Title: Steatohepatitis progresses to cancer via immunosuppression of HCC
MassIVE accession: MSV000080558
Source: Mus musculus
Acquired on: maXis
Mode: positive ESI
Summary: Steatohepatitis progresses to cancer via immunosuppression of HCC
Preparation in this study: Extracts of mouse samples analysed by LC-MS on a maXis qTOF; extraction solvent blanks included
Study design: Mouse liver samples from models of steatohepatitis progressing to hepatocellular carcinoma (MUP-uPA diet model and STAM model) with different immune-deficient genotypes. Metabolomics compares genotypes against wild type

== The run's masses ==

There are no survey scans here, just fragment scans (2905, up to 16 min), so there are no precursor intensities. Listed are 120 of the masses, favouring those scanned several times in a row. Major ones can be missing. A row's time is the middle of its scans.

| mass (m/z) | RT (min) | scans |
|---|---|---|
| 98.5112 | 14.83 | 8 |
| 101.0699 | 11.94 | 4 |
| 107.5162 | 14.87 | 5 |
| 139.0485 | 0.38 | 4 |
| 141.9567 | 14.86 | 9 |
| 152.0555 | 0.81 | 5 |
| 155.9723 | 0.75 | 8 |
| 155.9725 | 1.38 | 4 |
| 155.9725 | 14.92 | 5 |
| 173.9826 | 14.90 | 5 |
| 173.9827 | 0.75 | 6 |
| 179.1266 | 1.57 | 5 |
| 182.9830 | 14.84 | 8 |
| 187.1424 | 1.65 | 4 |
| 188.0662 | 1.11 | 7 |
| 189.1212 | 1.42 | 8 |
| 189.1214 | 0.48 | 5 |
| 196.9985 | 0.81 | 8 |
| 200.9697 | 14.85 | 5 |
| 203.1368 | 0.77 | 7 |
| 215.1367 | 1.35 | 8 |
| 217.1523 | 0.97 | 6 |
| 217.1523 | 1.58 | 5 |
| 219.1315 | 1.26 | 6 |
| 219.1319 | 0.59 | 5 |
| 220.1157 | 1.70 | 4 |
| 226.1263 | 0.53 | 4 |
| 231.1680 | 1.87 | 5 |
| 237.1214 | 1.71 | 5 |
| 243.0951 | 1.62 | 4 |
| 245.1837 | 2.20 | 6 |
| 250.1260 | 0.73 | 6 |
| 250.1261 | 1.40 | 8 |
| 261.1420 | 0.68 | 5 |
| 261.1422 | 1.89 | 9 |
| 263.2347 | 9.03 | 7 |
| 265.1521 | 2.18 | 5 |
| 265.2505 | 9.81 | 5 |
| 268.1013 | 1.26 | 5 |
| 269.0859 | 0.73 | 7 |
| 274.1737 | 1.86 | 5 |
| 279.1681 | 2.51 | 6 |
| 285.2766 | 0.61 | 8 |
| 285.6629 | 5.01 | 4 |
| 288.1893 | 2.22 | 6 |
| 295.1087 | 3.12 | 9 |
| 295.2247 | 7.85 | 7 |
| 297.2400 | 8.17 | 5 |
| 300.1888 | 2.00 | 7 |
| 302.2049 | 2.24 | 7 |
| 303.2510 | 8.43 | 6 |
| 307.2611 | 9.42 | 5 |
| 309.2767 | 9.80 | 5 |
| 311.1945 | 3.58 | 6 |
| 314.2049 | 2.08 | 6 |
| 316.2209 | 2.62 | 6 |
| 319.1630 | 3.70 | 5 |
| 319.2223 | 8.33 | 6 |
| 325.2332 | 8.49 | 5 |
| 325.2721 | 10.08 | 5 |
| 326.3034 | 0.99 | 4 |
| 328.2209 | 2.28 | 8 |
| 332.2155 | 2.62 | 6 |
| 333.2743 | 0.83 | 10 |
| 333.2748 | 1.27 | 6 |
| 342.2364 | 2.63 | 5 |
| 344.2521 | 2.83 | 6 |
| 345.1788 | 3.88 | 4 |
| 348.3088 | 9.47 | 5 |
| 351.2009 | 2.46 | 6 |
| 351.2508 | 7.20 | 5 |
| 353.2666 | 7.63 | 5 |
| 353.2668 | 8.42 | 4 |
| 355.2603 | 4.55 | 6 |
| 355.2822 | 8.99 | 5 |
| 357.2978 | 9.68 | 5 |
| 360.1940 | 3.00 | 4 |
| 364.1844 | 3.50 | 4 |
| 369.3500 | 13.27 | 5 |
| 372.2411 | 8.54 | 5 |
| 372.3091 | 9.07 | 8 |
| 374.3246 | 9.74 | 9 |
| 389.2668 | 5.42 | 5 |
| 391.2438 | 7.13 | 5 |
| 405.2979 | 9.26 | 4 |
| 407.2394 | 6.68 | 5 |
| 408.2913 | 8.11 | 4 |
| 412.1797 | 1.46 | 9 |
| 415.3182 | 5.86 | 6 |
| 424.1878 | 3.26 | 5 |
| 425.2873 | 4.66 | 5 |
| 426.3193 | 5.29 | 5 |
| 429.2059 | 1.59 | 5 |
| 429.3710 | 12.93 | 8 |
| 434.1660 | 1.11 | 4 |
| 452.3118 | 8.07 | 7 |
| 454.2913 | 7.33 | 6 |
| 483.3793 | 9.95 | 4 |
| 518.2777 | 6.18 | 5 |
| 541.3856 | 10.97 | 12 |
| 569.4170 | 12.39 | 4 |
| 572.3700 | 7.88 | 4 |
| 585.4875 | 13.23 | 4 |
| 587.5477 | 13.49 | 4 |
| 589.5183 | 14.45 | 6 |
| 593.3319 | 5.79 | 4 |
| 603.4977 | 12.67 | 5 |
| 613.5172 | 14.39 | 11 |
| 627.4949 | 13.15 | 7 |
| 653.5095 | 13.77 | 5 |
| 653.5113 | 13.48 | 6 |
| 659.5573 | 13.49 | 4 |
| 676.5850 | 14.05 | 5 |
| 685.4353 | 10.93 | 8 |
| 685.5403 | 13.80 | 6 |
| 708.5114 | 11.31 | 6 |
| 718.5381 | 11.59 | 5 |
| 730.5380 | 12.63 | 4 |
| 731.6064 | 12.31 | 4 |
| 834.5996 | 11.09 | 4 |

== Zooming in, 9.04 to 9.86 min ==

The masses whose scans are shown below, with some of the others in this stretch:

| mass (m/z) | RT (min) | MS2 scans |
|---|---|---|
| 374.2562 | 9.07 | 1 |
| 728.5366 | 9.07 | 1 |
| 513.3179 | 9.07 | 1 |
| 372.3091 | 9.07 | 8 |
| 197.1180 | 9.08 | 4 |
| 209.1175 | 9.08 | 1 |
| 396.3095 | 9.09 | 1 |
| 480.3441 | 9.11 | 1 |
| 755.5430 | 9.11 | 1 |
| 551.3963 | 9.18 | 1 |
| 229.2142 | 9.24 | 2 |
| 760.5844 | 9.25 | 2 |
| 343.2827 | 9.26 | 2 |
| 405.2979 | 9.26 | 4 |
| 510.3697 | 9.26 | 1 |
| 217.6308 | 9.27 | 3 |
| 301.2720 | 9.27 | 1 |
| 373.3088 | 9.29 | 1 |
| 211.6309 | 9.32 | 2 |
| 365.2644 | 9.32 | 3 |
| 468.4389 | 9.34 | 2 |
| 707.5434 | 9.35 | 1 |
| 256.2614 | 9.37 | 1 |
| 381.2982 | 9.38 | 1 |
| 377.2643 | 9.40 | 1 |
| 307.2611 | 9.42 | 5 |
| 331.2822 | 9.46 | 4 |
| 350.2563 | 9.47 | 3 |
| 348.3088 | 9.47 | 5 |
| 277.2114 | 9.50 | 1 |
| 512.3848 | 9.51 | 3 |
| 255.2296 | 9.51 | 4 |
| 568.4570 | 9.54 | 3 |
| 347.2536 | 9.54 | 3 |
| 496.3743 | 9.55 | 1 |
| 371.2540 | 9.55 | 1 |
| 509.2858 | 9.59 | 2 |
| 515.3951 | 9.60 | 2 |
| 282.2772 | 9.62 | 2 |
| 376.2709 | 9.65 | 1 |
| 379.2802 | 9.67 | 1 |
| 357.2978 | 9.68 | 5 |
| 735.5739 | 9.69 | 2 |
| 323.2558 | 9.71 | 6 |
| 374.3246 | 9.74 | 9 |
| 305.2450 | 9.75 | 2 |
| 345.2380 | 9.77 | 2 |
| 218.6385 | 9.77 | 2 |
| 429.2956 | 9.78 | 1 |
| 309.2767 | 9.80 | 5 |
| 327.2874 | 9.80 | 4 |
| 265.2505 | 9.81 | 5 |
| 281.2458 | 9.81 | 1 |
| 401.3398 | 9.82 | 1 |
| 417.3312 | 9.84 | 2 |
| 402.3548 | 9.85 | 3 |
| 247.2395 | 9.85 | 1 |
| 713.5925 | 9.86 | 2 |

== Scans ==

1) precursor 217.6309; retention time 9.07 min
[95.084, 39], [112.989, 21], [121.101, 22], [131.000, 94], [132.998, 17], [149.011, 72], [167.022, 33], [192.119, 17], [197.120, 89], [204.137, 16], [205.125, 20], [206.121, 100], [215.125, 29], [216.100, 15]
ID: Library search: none. No confident formula.

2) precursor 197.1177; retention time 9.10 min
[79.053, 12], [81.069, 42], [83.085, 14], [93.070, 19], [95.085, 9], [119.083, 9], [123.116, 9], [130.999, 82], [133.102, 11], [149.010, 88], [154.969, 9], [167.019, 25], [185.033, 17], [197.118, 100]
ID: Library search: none. No confident formula. Losses from the precursor: CH2O2 + H2O to 133.102. Low-mass fragments fit 123.116 C9H15+, 93.070 C7H9+, 83.085 C6H11+, 81.069 C6H9+.

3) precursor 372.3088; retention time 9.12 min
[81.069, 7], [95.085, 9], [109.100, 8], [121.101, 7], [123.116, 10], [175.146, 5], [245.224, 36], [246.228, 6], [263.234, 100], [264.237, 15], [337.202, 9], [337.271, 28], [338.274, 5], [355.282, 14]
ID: Peaks explained: 355.282 C21H39O4+, 337.271 C21H37O3+, 263.234 C18H31O+, 245.224 C18H29+, 123.116 C9H15+, 95.085 C7H11+. Likely formula C21H38O4 ([M+NH4]+, ion C21H42NO4+). (p = 0.98)

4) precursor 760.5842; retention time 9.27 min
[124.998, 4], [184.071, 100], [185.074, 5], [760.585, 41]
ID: Assigned ions: 184.071 C5H15NO4P+, 124.998 C2H6O4P+. Lipid: PC 34:1 (C42H82NO8P, [M+H]+).

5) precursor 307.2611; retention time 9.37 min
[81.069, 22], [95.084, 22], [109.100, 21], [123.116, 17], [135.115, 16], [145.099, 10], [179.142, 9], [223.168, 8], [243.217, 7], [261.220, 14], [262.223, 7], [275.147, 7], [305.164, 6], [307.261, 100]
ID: Assigned ions: 261.220 C18H29O+, 135.115 C10H15+, 123.116 C9H15+, 109.100 C8H13+, 95.084 C7H11+, 81.069 C6H9+. The ion is C20H35O2+. (p = 0.99)

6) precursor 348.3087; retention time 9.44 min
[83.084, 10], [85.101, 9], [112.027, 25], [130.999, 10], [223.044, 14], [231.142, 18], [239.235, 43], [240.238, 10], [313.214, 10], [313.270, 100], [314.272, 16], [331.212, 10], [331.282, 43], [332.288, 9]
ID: Losses: H3N (ammonia) to 331.282. C19H38O4, [M+NH4]+: MG 16:0 or an isomer (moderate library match). Branching and the place of the chain on the backbone are not determined. Class: monoacylglycerol.

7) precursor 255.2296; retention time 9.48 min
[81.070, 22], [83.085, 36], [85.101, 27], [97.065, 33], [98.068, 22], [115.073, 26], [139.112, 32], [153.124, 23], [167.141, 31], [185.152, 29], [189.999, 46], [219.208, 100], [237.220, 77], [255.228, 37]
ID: Fragments: 237.220 C16H29O+, 219.208 C16H27+, 167.141 C11H19O+, 139.112 C9H15O+, 97.065 C6H9O+, 83.085 C6H11+. The ion is C16H31O2+. (p = 1.00)

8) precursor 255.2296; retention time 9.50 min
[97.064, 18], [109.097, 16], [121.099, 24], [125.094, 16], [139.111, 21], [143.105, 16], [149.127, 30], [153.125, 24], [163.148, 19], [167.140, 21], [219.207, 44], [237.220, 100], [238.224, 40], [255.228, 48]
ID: Assigned ions: 237.220 C16H29O+, 219.207 C16H27+. The ion is C16H31O2+. (p = 1.00)

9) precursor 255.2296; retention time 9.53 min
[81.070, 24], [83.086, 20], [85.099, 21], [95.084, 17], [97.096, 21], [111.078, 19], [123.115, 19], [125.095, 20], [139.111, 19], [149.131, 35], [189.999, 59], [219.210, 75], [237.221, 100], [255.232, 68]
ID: Fragments: 237.221 C16H29O+, 219.210 C16H27+, 125.095 C8H13O+, 85.099 C6H13+, 83.086 C6H11+, 81.070 C6H9+. The ion is C16H31O2+. (p = 1.00)

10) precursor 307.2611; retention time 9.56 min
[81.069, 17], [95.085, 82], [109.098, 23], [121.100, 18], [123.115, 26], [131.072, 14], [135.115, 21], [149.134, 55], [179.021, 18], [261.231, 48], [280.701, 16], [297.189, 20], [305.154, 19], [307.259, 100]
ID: Assigned product ions: 135.115 C10H15+, 123.115 C9H15+, 121.100 C9H13+, 95.085 C7H11+. The ion is C20H35O2+. Some main peaks are unassigned, so the spectrum may be mixed.

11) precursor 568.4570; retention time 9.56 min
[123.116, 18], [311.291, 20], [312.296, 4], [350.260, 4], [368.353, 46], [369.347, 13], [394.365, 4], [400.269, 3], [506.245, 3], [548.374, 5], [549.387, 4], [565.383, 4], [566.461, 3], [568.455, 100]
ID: Best ion formula, uncertain: C33H62NO6+. This scan alone may not settle the call.

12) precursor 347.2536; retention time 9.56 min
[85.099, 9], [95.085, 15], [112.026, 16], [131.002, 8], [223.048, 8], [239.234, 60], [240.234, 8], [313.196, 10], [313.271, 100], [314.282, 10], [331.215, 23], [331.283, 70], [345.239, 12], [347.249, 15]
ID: Best ion formula, uncertain: C22H35O3+. Another ion of the same compound would help confirm this. Some main peaks are unassigned, so the spectrum may be mixed.

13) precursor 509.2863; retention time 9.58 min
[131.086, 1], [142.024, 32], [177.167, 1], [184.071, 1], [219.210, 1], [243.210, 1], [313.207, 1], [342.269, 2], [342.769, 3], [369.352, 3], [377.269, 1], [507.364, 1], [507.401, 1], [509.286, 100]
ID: Best ion formula, uncertain: C29H42NaO6+. This scan alone may not settle the call. (p = 0.82)

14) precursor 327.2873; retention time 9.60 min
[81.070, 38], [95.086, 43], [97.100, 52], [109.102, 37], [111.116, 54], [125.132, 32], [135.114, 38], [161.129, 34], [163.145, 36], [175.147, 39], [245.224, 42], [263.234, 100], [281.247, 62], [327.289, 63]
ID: Assigned product ions: 281.247 C18H33O2+, 263.234 C18H31O+, 245.224 C18H29+, 111.116 C8H15+, 97.100 C7H13+, 95.086 C7H11+. The ion is C20H39O3+. (p = 0.99) Class: Fatty Acyls.

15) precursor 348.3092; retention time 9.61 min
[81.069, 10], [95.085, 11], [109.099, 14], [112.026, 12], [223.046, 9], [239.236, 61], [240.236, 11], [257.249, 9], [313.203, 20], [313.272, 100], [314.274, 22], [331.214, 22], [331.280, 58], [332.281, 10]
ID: Losses: H3N (ammonia) to 331.280. Tentative: MG 16:0 (C19H38O4, [M+NH4]+). Compound class: monoacylglycerol.

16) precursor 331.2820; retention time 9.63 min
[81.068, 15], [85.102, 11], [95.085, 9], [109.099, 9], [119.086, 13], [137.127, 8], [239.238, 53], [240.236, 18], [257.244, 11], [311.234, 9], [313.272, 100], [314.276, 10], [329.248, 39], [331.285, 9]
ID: Comes out with scan 6, and the two masses fit one molecule, C19H38O4, as [M+NH4]+ there and [M+H]+ here. Assigned ions: 313.272 C19H37O3+, 257.244 C16H33O2+, 85.102 C6H13+, 81.068 C6H9+. A weak lead: MG 16:0, C19H38O4, [M+H]+. (p = 0.63)

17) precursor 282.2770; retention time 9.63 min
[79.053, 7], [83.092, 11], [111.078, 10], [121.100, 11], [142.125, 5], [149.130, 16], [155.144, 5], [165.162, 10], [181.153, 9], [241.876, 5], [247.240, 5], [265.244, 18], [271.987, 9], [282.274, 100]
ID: Fragments: 165.162 C12H21+, 149.130 C11H17+, 121.100 C9H13+. Best ion formula, uncertain: C18H36NO+.

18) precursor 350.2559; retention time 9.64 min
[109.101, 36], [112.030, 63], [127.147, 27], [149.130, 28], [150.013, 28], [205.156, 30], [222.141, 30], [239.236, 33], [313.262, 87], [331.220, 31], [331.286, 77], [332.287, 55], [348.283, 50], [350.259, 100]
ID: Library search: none. No confident formula. Low-mass fragments fit 127.147 C9H19+, 109.101 C8H13+.

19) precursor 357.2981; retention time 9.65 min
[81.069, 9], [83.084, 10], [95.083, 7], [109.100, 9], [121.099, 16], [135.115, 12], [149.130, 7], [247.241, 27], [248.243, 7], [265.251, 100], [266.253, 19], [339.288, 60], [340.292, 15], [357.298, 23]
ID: Peaks explained: 339.288 C21H39O3+, 265.251 C18H33O+. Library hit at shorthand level: MG 18:1 | C21H40O4 | [M+H]+. Belongs to monoacylglycerol.

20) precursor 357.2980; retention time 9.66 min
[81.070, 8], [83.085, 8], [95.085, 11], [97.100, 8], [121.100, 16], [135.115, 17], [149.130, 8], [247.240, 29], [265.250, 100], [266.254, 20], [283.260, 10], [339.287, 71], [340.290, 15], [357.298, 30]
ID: Peaks explained: 339.287 C21H39O3+, 265.250 C18H33O+, 247.240 C18H31+, 135.115 C10H15+, 121.100 C9H13+, 95.085 C7H11+. MG 18:1, C21H40O4, [M+H]+ (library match). Class: monoacylglycerol.

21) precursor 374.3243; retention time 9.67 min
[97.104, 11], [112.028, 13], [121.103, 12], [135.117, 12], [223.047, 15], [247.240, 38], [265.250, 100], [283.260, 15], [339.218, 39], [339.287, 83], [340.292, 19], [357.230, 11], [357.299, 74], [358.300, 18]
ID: Elutes with scan 19, and together they fit one molecule, C21H40O4, as [M+H]+ there and [M+NH4]+ here. Fragments: 357.299 C21H41O4+, 339.287 C21H39O3+, 283.260 C18H35O2+, 265.250 C18H33O+, 247.240 C18H31+, 135.117 C10H15+. [M+NH4]+ of MG 18:1, C21H40O4. (p = 0.91)

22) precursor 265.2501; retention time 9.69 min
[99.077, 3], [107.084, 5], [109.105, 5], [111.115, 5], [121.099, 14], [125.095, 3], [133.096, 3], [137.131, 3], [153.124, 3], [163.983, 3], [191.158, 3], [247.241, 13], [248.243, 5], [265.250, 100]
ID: Assigned ions: 247.241 C18H31+, 121.099 C9H13+, 111.115 C8H15+. Best ion formula, uncertain: C18H33O+. Possibly formed in the source. (p = 0.90)

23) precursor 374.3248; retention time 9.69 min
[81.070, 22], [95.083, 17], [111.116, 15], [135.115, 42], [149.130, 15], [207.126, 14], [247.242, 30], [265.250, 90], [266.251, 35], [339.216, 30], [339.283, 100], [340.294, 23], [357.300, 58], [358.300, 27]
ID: Elutes with scan 19, and together they fit one molecule, C21H40O4, as [M+H]+ there and [M+NH4]+ here. Likely the lipid MG 18:1 (C21H40O4, [M+NH4]+). (p = 0.89)

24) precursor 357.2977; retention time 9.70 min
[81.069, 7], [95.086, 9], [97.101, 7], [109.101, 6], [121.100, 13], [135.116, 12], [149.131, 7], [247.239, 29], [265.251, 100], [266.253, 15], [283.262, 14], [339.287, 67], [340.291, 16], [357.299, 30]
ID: Losses: H2O (water) to 339.287. [M+H]+ of MG 18:1, C21H40O4; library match, given at the level the spectrum supports. (monoacylglycerol)

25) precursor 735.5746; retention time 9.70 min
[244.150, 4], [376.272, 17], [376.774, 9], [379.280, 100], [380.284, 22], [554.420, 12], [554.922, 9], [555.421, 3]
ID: Comes out with scan 19, and the two masses fit one molecule, C21H40O4, as [M+H]+ there and [2M+Na]+ here. So this ion is probably C42H80NaO8+.

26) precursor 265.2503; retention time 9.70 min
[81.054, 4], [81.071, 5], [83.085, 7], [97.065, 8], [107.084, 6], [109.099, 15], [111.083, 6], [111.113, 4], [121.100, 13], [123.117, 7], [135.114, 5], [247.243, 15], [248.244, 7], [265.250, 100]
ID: The ion is C18H33O+. This scan alone may not settle the call. (p = 0.94)

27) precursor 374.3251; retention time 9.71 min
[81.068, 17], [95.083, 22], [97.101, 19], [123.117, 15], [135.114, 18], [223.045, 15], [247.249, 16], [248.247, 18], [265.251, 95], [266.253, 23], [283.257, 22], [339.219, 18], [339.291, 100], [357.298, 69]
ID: Elutes with scan 19, and together they fit one molecule, C21H40O4, as [M+H]+ there and [M+NH4]+ here. So this ion is probably C21H44NO4+.

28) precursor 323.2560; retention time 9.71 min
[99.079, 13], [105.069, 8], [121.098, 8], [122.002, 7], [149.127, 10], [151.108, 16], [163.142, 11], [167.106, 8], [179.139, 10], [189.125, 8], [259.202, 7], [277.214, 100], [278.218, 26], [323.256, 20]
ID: Assigned ions: 277.214 C18H29O2+, 167.106 C10H15O2+, 99.079 C6H11O+. Likely formula C20H34O3 ([M+H]+, ion C20H35O3+). (p = 0.80) Class: Fatty Acyls.

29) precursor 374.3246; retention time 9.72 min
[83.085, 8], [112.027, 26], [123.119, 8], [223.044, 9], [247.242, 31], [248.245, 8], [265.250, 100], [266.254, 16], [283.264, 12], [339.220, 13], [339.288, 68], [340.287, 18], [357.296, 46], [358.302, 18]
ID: Elutes with scan 19, and the two masses fit one molecule, C21H40O4, as [M+H]+ there and [M+NH4]+ here. [M+NH4]+ of MG 18:1, C21H40O4. (p = 0.91)

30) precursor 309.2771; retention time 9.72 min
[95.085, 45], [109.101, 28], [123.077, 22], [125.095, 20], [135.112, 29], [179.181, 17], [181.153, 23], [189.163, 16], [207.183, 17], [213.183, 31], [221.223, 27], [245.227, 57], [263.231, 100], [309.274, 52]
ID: Fragments: 221.223 C16H29+, 213.183 C13H25O2+, 109.101 C8H13+, 95.085 C7H11+. The ion is C20H37O2+.

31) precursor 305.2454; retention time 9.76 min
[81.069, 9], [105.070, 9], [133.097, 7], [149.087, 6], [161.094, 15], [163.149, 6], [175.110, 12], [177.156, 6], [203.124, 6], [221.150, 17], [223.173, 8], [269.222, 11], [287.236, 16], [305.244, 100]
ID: Peaks explained: 287.236 C20H31O+, 221.150 C14H21O2+, 161.094 C11H13O+. The ion is C20H33O2+.

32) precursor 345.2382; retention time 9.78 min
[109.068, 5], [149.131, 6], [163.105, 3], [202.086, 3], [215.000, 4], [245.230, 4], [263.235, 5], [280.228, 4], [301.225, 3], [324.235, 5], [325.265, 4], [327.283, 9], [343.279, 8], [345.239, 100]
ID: Appears at about the same time as scan 28, and together they fit one molecule, C20H34O3, as [M+H]+ there and [M+Na]+ here. So this ion is probably C20H34NaO3+.

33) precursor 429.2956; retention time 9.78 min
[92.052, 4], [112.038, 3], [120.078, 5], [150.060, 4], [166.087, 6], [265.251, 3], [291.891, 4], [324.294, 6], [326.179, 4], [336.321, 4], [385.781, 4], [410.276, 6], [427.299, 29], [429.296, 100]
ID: Best ion formula, uncertain: C25H42NaO4+. Another ion of the same compound would help confirm this.

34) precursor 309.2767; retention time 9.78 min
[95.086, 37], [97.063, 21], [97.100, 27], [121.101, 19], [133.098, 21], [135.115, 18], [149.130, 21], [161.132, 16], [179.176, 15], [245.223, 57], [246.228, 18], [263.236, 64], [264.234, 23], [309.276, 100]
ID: Fragment formulas: 263.236 C18H31O+, 245.223 C18H29+, 95.086 C7H11+. Likely formula C20H36O2 ([M+H]+, ion C20H37O2+). (p = 0.93) Class: Fatty Acyls.

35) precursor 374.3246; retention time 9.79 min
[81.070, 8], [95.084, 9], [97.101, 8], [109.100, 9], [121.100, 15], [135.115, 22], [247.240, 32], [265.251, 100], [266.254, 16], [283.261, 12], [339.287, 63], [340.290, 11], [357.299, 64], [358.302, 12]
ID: Comes out with scan 19, and the two masses fit one molecule, C21H40O4, as [M+H]+ there and [M+NH4]+ here. Peaks explained: 357.299 C21H41O4+, 339.287 C21H39O3+, 265.251 C18H33O+. [M+NH4]+ of MG 18:1, C21H40O4. (p = 0.93)

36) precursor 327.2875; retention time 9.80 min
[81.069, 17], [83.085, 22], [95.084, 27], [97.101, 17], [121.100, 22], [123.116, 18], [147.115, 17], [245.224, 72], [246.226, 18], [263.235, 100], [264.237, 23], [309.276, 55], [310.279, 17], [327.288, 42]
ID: Peaks explained: 309.276 C20H37O2+, 263.235 C18H31O+, 245.224 C18H29+, 95.084 C7H11+. Level 3: related to MG 18:2, with -CO (-27.9949 Da). 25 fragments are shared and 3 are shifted. Likely C20H38O3, observed as [M+H]+. The scaffold is a hypothesis.

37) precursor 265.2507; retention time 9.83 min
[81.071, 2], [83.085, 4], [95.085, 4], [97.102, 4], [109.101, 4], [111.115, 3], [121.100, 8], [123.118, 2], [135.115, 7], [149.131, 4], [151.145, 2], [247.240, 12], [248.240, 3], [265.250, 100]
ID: Fragments: 247.240 C18H31+, 135.115 C10H15+, 121.100 C9H13+. The ion is C18H33O+. (p = 1.00) Class: Fatty Acyls. Possibly formed in the source.

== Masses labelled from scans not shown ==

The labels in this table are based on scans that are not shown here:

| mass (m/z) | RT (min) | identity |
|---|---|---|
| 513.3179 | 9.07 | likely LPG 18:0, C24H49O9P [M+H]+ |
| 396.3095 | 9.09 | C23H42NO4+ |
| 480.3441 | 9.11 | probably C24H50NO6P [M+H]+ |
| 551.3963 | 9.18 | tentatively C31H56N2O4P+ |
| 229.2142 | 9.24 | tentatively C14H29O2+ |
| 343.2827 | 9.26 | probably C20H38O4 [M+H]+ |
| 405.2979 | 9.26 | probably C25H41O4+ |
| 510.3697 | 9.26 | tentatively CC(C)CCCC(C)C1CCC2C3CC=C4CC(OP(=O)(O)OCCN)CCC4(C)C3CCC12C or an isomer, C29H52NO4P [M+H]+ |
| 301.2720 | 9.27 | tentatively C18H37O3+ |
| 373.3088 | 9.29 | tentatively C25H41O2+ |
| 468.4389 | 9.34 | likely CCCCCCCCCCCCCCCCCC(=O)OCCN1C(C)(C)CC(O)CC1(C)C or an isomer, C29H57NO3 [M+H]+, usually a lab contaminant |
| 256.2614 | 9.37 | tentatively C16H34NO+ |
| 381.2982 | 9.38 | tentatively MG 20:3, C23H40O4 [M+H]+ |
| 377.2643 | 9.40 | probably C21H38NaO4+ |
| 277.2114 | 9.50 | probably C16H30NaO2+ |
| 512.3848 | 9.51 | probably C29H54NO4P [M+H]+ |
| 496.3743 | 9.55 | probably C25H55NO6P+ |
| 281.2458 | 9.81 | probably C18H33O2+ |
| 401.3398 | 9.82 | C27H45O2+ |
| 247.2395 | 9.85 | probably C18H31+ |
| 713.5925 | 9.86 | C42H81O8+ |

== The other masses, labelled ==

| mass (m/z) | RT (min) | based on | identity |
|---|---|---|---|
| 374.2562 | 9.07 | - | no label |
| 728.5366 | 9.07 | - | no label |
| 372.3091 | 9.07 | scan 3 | probably C21H38O4 [M+NH4]+ |
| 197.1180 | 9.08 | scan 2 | no label |
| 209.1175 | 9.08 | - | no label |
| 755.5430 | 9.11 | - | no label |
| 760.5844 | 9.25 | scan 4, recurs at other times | PC 34:1, C42H82NO8P [M+H]+ (perhaps background, or a peak's tail) |
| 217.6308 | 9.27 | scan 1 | no label |
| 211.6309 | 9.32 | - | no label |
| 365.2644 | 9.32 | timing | probably [M+Na]+ of the molecule that gives 343.2827 (C20H38O4) |
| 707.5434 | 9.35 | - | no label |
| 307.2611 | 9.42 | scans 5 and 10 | C20H35O2+ |
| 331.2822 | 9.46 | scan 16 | tentatively MG 16:0, C19H38O4 [M+H]+ |
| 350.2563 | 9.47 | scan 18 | no label |
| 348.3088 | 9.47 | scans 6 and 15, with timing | probably [M+NH4]+ of the molecule that gives 331.2822 (tentatively MG 16:0) |
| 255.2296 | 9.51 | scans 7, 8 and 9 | C16H31O2+ |
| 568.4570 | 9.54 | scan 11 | tentatively C33H62NO6+ |
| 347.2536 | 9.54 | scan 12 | tentatively C22H35O3+ (the spectrum may be mixed) |
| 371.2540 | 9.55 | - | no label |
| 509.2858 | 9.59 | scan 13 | tentatively C29H42NaO6+ |
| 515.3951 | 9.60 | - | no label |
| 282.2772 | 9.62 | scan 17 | tentatively C18H36NO+ |
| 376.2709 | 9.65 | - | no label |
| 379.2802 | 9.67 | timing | probably [M+Na]+ of the molecule that gives 357.2978 (putatively MG 18:1) |
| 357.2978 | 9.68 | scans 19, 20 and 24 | putatively MG 18:1, C21H40O4 [M+H]+ |
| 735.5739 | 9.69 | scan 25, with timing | probably [2M+Na]+ of the molecule that gives 357.2978 (putatively MG 18:1) |
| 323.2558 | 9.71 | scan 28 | probably C20H34O3 [M+H]+ |
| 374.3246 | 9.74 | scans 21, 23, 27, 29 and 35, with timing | probably [M+NH4]+ of the molecule that gives 357.2978 (putatively MG 18:1) |
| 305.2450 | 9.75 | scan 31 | probably C20H33O2+ |
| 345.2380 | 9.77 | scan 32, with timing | probably [M+Na]+ of the molecule that gives 323.2558 (C20H34O3) |
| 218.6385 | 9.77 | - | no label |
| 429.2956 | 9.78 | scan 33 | tentatively C25H42NaO4+ |
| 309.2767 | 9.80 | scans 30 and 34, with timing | probably [M+H-H2O]+ of the molecule that gives 327.2874 (C20H38O3) |
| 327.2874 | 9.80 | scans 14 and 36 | probably C20H38O3 [M+H]+ |
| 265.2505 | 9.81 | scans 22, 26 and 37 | tentatively C18H33O+ |
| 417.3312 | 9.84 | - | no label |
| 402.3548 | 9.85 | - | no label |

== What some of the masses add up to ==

- At 9.26 min, 2 masses probably come from one molecule, C20H38O4: 343.2827 [M+H]+ and 365.2644 [M+Na]+.
- At 9.46 min, 2 masses probably come from one molecule, tentatively MG 16:0 (C19H38O4): 331.2822 [M+H]+ and 348.3088 [M+NH4]+.
- At 9.68 min, 4 masses probably come from one molecule, putatively MG 18:1 (C21H40O4): 357.2978 [M+H]+, 379.2802 [M+Na]+, 374.3246 [M+NH4]+ and 735.5739 [2M+Na]+.
- At 9.71 min, 2 masses probably come from one molecule, C20H34O3: 323.2558 [M+H]+ and 345.2380 [M+Na]+.
- At 9.80 min, 2 masses probably come from one molecule, C20H38O3: 327.2874 [M+H]+ and 309.2767 [M+H-H2O]+.